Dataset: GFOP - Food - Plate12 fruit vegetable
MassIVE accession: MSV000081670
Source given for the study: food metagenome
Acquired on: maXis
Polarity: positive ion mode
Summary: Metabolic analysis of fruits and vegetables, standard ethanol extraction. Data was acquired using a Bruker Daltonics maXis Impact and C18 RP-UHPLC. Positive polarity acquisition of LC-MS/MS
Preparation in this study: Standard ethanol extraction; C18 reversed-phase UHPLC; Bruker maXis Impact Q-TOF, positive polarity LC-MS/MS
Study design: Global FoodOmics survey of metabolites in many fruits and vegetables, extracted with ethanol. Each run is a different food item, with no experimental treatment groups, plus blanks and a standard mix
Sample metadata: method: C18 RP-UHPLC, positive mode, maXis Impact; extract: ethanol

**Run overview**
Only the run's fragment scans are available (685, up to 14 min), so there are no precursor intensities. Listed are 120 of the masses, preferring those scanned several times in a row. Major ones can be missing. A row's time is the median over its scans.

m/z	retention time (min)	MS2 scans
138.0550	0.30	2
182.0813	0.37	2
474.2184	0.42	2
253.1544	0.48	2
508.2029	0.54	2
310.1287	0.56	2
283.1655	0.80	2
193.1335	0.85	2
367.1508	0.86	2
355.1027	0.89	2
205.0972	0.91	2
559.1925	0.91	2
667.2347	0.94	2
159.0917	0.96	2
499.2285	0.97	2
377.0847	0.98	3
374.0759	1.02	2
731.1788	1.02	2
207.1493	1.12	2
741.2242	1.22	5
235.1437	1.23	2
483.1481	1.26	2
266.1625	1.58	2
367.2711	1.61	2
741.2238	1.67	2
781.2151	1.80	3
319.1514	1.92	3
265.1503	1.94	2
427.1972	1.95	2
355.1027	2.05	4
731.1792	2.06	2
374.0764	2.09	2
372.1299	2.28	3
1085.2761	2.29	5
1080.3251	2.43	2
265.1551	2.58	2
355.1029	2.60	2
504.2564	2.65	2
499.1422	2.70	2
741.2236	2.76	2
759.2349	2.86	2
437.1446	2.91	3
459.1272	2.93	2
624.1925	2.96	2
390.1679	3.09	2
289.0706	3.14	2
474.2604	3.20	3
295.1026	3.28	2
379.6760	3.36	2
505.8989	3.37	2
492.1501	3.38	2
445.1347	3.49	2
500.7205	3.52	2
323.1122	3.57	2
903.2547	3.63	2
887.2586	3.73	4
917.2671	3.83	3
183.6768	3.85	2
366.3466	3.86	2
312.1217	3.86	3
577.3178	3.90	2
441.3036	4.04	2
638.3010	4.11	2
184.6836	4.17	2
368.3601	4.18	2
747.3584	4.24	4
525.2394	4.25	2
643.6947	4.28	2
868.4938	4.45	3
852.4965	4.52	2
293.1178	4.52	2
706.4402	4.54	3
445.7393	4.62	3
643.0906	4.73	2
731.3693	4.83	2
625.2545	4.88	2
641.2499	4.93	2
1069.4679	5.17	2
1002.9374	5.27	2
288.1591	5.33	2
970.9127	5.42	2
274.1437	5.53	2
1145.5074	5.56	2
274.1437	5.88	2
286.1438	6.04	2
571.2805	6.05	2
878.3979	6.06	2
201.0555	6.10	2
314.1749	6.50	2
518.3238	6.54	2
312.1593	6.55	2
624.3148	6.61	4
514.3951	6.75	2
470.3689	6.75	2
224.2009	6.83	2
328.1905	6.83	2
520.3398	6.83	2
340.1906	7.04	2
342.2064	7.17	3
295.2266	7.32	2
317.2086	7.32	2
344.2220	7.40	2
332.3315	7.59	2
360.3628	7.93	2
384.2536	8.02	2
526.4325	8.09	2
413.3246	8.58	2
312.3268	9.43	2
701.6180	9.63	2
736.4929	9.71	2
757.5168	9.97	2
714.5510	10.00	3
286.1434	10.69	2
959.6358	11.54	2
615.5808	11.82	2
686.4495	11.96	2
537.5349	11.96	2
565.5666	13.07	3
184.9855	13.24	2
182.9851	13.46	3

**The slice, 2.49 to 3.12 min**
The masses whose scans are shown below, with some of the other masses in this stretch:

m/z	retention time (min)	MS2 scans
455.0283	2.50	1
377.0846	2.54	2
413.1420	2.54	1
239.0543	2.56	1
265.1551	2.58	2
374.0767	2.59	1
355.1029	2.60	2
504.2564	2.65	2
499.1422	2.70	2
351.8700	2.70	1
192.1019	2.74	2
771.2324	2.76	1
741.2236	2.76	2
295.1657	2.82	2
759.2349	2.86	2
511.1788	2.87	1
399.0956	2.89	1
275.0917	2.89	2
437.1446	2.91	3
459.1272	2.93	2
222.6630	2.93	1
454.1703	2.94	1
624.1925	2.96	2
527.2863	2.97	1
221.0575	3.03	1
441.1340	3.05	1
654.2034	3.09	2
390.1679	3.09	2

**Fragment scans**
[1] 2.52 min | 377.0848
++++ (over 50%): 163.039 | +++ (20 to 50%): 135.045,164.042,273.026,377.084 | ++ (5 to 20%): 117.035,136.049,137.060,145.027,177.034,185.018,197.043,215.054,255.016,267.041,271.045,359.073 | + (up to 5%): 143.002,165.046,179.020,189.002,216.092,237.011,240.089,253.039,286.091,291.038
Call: Chlorogenic Acid, O=C(C=Cc1ccc(O)c(O)c1)OC1CC(O)(C(=O)O)CC(O)C1O or a close isomer (C16H18O9, [M+Na]+). Estimated probability 0.97.
Peaks:
  377.084 C16H18NaO9+ precursor
  359.073 C16H16NaO8+ (H2O lost)
  271.045 C11H11O8+
  197.043 C7H10NaO5+
  189.002 C6H5O7+
  163.039 C9H7O3+
  145.027 C7H6NaO2+
  137.060 C8H9O2+
  135.045 C8H7O2+
Possible structures for C16H18O9 [M+Na]+ (probability):
  Chlorogenic Acid, O=C(C=Cc1ccc(O)c(O)c1)OC1CC(O)(C(=O)O)CC(O)C1O 0.40
  Cryptochlorogenic acid, O=C(C=Cc1ccc(O)c(O)c1)OC1C(O)CC(O)(C(=O)O)CC1O 0.13
  1-Caffeoylquinic acid, O=C(C=Cc1ccc(O)c(O)c1)OC1(C(=O)O)CC(O)C(O)C(O)C1 0.05
  none of these 0.42

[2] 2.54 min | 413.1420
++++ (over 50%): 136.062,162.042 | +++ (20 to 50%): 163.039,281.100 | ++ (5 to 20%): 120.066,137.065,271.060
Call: Neutral formula C15H20N6O8 ([M+H]+); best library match N6-Threonylcarbamoyladenosine, SMILES CC(O)C(NC(=O)Nc1ncnc2c1ncn2C1OC(CO)C(O)C1O)C(=O)O. No standard was run, so an isomer is possible. (Purine nucleosides).
Peaks:
  281.100 C10H13N6O4+
  163.039 C9H7O3+
  162.042 C6H4N5O+
  136.062 C5H6N5+ protonated adenine
  120.066 C4H10NO3+

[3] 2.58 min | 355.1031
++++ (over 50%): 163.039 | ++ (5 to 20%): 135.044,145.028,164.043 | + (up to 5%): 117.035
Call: Comes out with scan 1, and the two masses fit one molecule, C16H18O9, as [M+Na]+ there and [M+H]+ here. Chlorogenic Acid, C16H18O9, [M+H]+, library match (level 2). SMILES O=C(C=Cc1ccc(O)c(O)c1)OC1CC(O)(C(=O)O)CC(O)C1O Ambiguous: Cryptochlorogenic acid (O=C(C=Cc1ccc(O)c(O)c1)OC1C(O)CC(O)(C(=O)O)CC1O) fits too. Compound class: Organooxygen compounds.
Peaks:
  163.039 C9H7O3+
  145.028 C9H5O2+
  135.044 C8H7O2+

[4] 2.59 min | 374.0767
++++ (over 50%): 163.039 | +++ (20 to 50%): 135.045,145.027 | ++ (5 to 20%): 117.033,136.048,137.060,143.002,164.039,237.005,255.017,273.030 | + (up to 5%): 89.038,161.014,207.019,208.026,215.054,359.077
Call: Small ions: 137.060 C8H9O2+.

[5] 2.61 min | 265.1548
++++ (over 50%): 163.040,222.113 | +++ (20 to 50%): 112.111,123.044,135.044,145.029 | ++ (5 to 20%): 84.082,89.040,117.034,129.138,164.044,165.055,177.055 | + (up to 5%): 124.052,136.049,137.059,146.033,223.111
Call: Likely formula C14H20N2O3 ([M+H]+, ion C14H21N2O3+). Estimated probability 0.80.
Peaks:
  222.113 C12H16NO3+ (C2H5N lost)
  177.055 C10H9O3+ (C4H12N2 lost)
  165.055 C9H9O3+
  163.040 C9H7O3+
  145.029 C9H5O2+
  135.044 C8H7O2+
  129.138 C7H17N2+
  123.044 C7H7O2+
  117.034 C8H5O+
  112.111 C7H14N+
  84.082 C5H10N+
Possible structures for C14H20N2O3 [M+H]+ (probability):
  N-(5-aminopentyl)-3-(3,4-dihydroxyphenyl)prop-2-enamide, NCCCCCNC(=O)C=Cc1ccc(O)c(O)c1 (in silico) 0.15
  none of these 0.85

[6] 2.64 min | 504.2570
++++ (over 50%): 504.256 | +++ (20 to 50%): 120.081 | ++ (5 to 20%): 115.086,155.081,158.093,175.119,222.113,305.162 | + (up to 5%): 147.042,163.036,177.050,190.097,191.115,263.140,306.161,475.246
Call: Likely formula C23H33N7O6 ([M+H]+, ion C23H34N7O6+). Estimated probability 0.89.
Peaks:
  504.256 C23H34N7O6+ precursor
  305.162 C15H21N4O3+
  222.113 C12H16NO3+
  190.097 C10H12N3O+
  177.050 C5H9N2O5+
  175.119 C6H15N4O2+
  155.081 C7H11N2O2+
  120.081 C8H10N+
  115.086 C5H11N2O+
Possible structures for C23H33N7O6 [M+H]+ (probability):
  CC(NC(=O)C1CCC(=O)N1)C(=O)NC(Cc1ccccc1)C(=O)NC(CCCNC(=N)N)C(=O)O (in silico) 0.22
  none of these 0.78

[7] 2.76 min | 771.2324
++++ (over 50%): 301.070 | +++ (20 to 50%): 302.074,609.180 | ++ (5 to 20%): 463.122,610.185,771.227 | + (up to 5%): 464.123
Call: [M+H]+ of C34H42O20; a weak lead is COc1ccc(-c2cc(=O)c3c(O)cc(OC4OC(COC5OC(C)C(O)C(O)C5O)C(OC5OC(CO)C(O)C(O)C5O)C(O)C4O)cc3o2)cc1O or something close to it. Estimated probability 0.51. Class: Flavonoids.
Peaks:
  771.227 C34H43O20+ precursor
  609.180 C28H33O15+
  463.122 C22H23O11+
  301.070 C16H13O6+

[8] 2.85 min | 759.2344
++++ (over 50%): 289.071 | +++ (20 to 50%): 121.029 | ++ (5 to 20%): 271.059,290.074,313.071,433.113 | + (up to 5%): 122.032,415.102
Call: Likely formula C33H42O20 ([M+H]+, ion C33H43O20+). Estimated probability 0.99. Class: Flavonoids.
Peaks:
  433.113 C21H21O10+
  313.071 C17H13O6+
  289.071 C15H13O6+
  271.059 C15H11O5+
  121.029 C7H5O2+

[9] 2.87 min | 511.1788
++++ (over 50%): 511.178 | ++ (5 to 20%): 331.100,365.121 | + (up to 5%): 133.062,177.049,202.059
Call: Likely formula C22H32O12 ([M+Na]+, ion C22H32NaO12+). Estimated probability 0.76.
Peaks:
  511.178 C22H32NaO12+ precursor
  365.121 C16H22NaO8+
  331.100 C12H20NaO9+
  202.059 C10H11NaO3+•
  133.062 C7H10NaO+
Possible structures for C22H32O12 [M+Na]+ (probability):
  C=CCc1cc(OC)c(O)c(OC2OC(COC3OC(C)C(O)C(O)C3O)C(O)C(O)C2O)c1 0.11
  COc1cc(C=CCO)ccc1OC1OC(COC2OC(C)C(O)C(O)C2O)C(O)C(O)C1O 0.03
  none of these 0.86

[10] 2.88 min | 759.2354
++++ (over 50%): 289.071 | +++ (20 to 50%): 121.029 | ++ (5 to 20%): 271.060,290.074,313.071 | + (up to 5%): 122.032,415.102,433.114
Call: Likely formula C33H42O20 ([M+H]+, ion C33H43O20+). Estimated probability 0.99. Class: Flavonoids.
Peaks:
  433.114 C21H21O10+
  313.071 C17H13O6+
  289.071 C15H13O6+
  271.060 C15H11O5+
  121.029 C7H5O2+

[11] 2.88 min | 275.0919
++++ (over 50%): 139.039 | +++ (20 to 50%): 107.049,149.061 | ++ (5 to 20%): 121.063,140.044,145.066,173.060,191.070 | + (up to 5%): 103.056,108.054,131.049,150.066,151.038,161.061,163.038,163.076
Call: Afzelechin, C15H14O5, [M+H]+, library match (level 2). SMILES Oc1ccc(C2Oc3cc(O)cc(O)c3CC2O)cc1. (Phenylpropanoids and polyketides / Flavonoids).
Peaks:
  191.070 C11H11O3+ (C4H4O2 lost)
  173.060 C11H9O2+
  163.076 C10H11O2+
  163.038 C9H7O3+
  161.061 C10H9O2+
  149.061 C9H9O2+
  145.066 C10H9O+
  139.039 C7H7O3+
  131.049 C9H7O+
  107.049 C7H7O+ hydroxybenzyl

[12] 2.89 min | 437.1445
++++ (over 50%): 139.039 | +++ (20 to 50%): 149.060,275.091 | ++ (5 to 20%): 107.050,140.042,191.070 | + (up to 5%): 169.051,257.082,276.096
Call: Level 2: C21H24O10 | [M+H]+ | OCC1OC(Oc2cc(O)c3c(c2)OC(c2ccc(O)cc2)C(O)C3)C(O)C(O)C1O No standard was run, so an isomer is possible. Belongs to Flavonoids.
Peaks:
  275.091 C15H15O5+
  191.070 C11H11O3+
  149.060 C9H9O2+
  139.039 C7H7O3+
  107.050 C7H7O+

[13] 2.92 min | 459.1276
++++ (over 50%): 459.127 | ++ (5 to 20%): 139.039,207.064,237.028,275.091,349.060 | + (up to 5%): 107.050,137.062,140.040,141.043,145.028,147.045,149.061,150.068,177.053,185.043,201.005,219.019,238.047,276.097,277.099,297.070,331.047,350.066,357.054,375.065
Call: Elutes with scan 12, and together they fit one molecule, C21H24O10, as [M+H]+ there and [M+Na]+ here. So this ion is probably C21H24NaO10+.

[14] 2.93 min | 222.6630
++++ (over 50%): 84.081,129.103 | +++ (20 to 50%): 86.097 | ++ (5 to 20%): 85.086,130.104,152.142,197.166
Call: Not annotated.

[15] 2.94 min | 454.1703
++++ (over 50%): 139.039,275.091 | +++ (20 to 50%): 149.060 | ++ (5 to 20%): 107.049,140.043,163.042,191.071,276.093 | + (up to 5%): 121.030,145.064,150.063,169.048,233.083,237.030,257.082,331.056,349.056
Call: Comes out with scan 12, and the two masses fit one molecule, C21H24O10, as [M+H]+ there and [M+NH4]+ here. Likely OCC1OC(Oc2cc(O)c3c(c2)OC(c2ccc(O)cc2)C(O)C3)C(O)C(O)C1O or a close isomer (C21H24O10, [M+NH4]+). Estimated probability 0.89. Class: Flavonoids.
Peaks:
  275.091 C15H15O5+
  191.071 C11H11O3+
  149.060 C9H9O2+
  139.039 C7H7O3+
  107.049 C7H7O+
Possible structures for C21H24O10 [M+NH4]+ (probability):
  OCC1OC(Oc2cc(O)c3c(c2)OC(c2ccc(O)cc2)C(O)C3)C(O)C(O)C1O 0.24
  O=C(Cc1ccc(O)cc1)Cc1c(O)cc(O)cc1OC1OC(CO)C(O)C(O)C1O 0.04
  none of these 0.72

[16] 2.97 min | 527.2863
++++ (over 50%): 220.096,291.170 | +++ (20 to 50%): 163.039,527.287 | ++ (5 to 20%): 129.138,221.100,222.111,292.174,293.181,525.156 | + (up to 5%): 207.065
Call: Tentatively O=C(C=Cc1ccc(O)c(O)c1)NCCCNCCCCNCCCNC(=O)C=Cc1ccc(O)c(O)c1 (C28H38N4O6, [M+H]+). Estimated probability 0.64. Class: Cinnamic acids and derivatives.
Peaks:
  527.287 C28H39N4O6+ precursor
  293.181 C11H25N4O5+
  291.170 C16H23N2O3+
  220.096 C12H14NO3+
  207.065 C11H11O4+
  163.039 C9H7O3+
  129.138 C7H17N2+
Possible structures for C28H38N4O6 [M+H]+ (probability):
  O=C(C=Cc1ccc(O)c(O)c1)NCCCNCCCCNCCCNC(=O)C=Cc1ccc(O)c(O)c1 0.64
  NCCCNCCCCN(CCCNC(=O)C=Cc1ccc(O)c(O)c1)C(=O)C=Cc1ccc(O)c(O)c1 0.04
  NCCCN(CCCCN(CCCN)C(=O)C=Cc1ccc(O)c(O)c1)C(=O)C=Cc1ccc(O)c(O)c1 0.04
  none of these 0.28

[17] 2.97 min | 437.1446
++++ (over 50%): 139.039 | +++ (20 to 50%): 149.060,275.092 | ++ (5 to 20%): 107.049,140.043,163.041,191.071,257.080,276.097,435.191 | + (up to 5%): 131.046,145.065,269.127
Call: Level 2: C21H24O10 | [M+H]+ | OCC1OC(Oc2cc(O)c3c(c2)OC(c2ccc(O)cc2)C(O)C3)C(O)C(O)C1O No standard was run, so an isomer is possible. Class: Flavonoids.
Peaks:
  275.092 C15H15O5+
  257.080 C15H13O4+
  191.071 C11H11O3+
  149.060 C9H9O2+
  145.065 C10H9O+
  139.039 C7H7O3+
  107.049 C7H7O+

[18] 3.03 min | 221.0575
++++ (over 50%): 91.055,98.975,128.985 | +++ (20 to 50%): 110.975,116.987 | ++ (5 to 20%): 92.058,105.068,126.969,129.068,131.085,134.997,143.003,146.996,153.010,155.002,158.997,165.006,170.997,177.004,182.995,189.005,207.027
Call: Probably not a sample metabolite as such: calcium adduct ion, CaC6H15NO5+. Estimated probability 0.59.

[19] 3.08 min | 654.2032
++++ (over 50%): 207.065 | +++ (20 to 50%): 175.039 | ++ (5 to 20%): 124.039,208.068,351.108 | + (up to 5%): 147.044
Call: Best ion formula, uncertain: C29H36NO16+. Estimated probability 0.69.
Peaks:
  351.108 C17H19O8+
  207.065 C11H11O4+
  175.039 C10H7O3+
  147.044 C9H7O2+
  124.039 C6H6NO2+

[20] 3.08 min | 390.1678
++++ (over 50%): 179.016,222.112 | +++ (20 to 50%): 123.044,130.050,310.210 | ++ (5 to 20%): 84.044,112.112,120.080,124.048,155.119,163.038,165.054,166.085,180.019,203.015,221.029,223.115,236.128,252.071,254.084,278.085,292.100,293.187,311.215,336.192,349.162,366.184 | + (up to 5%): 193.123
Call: Mass differences fit SO3 to 310.210. Small ions: 130.050 C5H8NO3+, 123.044 C7H7O2+, 120.080 C8H10N+, 112.112 C7H14N+. Often a marker: 120.080 (phenylalanine immonium); isomers are possible.

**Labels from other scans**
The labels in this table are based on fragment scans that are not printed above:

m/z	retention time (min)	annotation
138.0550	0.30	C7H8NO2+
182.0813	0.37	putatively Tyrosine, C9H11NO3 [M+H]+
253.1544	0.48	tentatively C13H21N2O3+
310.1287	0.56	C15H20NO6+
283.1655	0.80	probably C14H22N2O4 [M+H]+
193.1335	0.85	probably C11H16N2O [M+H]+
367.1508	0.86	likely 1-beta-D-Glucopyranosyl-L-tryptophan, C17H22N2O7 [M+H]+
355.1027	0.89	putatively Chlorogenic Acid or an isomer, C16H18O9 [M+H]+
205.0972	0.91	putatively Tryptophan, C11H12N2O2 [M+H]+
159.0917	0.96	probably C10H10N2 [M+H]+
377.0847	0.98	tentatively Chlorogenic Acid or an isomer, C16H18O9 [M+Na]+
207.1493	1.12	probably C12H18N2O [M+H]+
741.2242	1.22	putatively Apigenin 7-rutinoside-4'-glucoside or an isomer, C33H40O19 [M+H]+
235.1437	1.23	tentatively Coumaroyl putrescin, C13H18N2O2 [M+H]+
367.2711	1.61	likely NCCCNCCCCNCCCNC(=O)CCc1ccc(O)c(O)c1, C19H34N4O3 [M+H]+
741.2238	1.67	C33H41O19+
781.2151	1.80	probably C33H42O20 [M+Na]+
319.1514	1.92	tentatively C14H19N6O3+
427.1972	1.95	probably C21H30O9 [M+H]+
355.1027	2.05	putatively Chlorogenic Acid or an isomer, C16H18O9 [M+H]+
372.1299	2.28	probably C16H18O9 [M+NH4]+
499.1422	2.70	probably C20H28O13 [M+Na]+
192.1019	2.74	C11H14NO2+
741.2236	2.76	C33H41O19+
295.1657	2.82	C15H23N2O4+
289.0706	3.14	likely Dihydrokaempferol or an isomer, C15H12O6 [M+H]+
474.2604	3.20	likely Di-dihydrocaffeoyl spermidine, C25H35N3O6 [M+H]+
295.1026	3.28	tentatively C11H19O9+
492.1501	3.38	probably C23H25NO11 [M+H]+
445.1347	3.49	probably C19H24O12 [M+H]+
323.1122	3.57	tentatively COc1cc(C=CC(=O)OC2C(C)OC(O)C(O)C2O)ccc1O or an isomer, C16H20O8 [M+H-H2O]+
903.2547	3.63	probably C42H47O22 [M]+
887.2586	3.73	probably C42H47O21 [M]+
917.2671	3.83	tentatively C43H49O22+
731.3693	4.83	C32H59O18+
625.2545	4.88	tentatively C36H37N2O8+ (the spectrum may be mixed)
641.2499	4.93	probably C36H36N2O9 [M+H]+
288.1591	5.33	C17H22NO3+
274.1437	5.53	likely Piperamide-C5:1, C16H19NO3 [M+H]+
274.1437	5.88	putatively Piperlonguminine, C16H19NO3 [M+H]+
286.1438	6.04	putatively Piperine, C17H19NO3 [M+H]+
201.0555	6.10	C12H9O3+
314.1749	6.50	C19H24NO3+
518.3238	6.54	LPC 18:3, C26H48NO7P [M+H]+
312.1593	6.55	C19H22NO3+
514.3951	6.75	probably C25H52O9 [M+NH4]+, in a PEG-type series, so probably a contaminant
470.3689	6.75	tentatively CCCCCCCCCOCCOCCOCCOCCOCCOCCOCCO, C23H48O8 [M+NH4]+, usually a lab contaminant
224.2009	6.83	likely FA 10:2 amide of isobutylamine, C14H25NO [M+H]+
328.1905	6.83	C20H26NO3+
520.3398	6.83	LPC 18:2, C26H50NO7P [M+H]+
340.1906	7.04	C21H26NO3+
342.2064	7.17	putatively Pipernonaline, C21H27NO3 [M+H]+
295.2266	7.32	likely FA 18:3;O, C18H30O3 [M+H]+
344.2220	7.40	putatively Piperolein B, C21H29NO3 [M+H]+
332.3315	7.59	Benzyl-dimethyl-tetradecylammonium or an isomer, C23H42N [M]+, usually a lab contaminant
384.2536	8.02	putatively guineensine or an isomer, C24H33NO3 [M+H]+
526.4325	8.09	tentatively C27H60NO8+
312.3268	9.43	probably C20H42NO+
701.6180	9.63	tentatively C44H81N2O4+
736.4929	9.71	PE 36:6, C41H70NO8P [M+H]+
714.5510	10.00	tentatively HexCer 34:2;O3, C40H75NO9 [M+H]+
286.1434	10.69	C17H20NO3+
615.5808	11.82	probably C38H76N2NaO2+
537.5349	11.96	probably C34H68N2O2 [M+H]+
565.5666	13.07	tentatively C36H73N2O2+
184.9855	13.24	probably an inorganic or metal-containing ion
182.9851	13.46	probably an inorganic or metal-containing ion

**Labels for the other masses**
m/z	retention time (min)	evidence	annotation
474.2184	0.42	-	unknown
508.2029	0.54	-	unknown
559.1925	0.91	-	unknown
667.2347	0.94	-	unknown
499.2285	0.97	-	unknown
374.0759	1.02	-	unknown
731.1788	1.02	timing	probably [2M+Na]+ of the molecule that gives 377.0847 (tentatively Chlorogenic Acid or an isomer)
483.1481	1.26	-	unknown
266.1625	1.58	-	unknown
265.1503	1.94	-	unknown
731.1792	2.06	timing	probably [2M+Na]+ of the molecule that gives 355.1027 (putatively Chlorogenic Acid or an isomer)
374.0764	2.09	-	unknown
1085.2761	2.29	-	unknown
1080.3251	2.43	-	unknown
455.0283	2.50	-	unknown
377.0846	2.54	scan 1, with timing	probably [M+Na]+ of the molecule that gives 355.1029 (putatively Chlorogenic Acid or an isomer)
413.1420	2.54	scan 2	putatively N6-Threonylcarbamoyladenosine, C15H20N6O8 [M+H]+
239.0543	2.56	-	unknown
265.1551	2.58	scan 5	probably C14H20N2O3 [M+H]+
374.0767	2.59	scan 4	unknown
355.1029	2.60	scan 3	putatively Chlorogenic Acid or an isomer, C16H18O9 [M+H]+
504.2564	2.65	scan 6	probably C23H33N7O6 [M+H]+
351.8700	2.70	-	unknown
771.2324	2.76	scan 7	tentatively COc1ccc(-c2cc(=O)c3c(O)cc(OC4OC(COC5OC(C)C(O)C(O)C5O)C(OC5OC(CO)C(O)C(O)C5O)C(O)C4O)cc3o2)cc1O or an isomer, C34H42O20 [M+H]+
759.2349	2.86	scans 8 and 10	probably C33H42O20 [M+H]+
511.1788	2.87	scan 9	probably C22H32O12 [M+Na]+
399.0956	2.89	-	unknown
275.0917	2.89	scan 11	putatively Afzelechin, C15H14O5 [M+H]+
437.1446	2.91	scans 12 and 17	putatively OCC1OC(Oc2cc(O)c3c(c2)OC(c2ccc(O)cc2)C(O)C3)C(O)C(O)C1O or an isomer, C21H24O10 [M+H]+
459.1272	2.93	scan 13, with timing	probably [M+Na]+ of the molecule that gives 437.1446 (C21H24O10)
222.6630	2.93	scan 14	unknown
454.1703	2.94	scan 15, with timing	probably [M+NH4]+ of the molecule that gives 437.1446 (C21H24O10)
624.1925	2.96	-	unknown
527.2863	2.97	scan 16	tentatively O=C(C=Cc1ccc(O)c(O)c1)NCCCNCCCCNCCCNC(=O)C=Cc1ccc(O)c(O)c1, C28H38N4O6 [M+H]+
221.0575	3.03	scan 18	probably a calcium adduct ion
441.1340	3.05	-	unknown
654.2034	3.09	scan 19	tentatively C29H36NO16+
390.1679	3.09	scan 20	unknown
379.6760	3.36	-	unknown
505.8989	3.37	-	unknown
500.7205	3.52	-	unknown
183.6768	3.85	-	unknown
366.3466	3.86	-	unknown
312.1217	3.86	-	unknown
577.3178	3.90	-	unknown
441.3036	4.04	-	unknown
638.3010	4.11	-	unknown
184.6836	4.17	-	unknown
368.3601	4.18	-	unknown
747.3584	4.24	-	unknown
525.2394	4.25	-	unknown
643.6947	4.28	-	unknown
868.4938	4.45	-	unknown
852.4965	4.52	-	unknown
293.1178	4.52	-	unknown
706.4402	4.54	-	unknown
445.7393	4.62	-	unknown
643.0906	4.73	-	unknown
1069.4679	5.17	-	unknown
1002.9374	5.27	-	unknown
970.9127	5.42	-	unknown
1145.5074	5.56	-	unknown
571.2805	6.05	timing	probably [2M+H]+ of the molecule that gives 286.1438 (putatively Piperine)
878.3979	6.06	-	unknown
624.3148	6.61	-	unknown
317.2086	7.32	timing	probably [M+Na]+ of the molecule that gives 295.2266 (likely FA 18:3;O)
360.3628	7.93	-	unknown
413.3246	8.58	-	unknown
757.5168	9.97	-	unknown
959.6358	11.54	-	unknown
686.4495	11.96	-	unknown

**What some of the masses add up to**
- At 0.98 min, 2 masses probably come from one molecule, tentatively Chlorogenic Acid or an isomer (C16H18O9): 377.0847 [M+Na]+ and 731.1788 [2M+Na]+.
- At 2.05 min, 2 masses probably come from one molecule, putatively Chlorogenic Acid or an isomer (C16H18O9): 355.1027 [M+H]+ and 731.1792 [2M+Na]+.
- At 2.60 min, 2 masses probably come from one molecule, putatively Chlorogenic Acid or an isomer (C16H18O9): 355.1029 [M+H]+ and 377.0846 [M+Na]+.
- At 2.91 min, 3 masses probably come from one molecule, putatively OCC1OC(Oc2cc(O)c3c(c2)OC(c2ccc(O)cc2)C(O)C3)C(O)C(O)C1O or an isomer (C21H24O10): 437.1446 [M+H]+, 459.1272 [M+Na]+ and 454.1703 [M+NH4]+.
- At 6.04 min, 2 masses probably come from one molecule, putatively Piperine (C17H19NO3): 286.1438 [M+H]+ and 571.2805 [2M+H]+.
- At 7.32 min, 2 masses probably come from one molecule, likely FA 18:3;O (C18H30O3): 295.2266 [M+H]+ and 317.2086 [M+Na]+.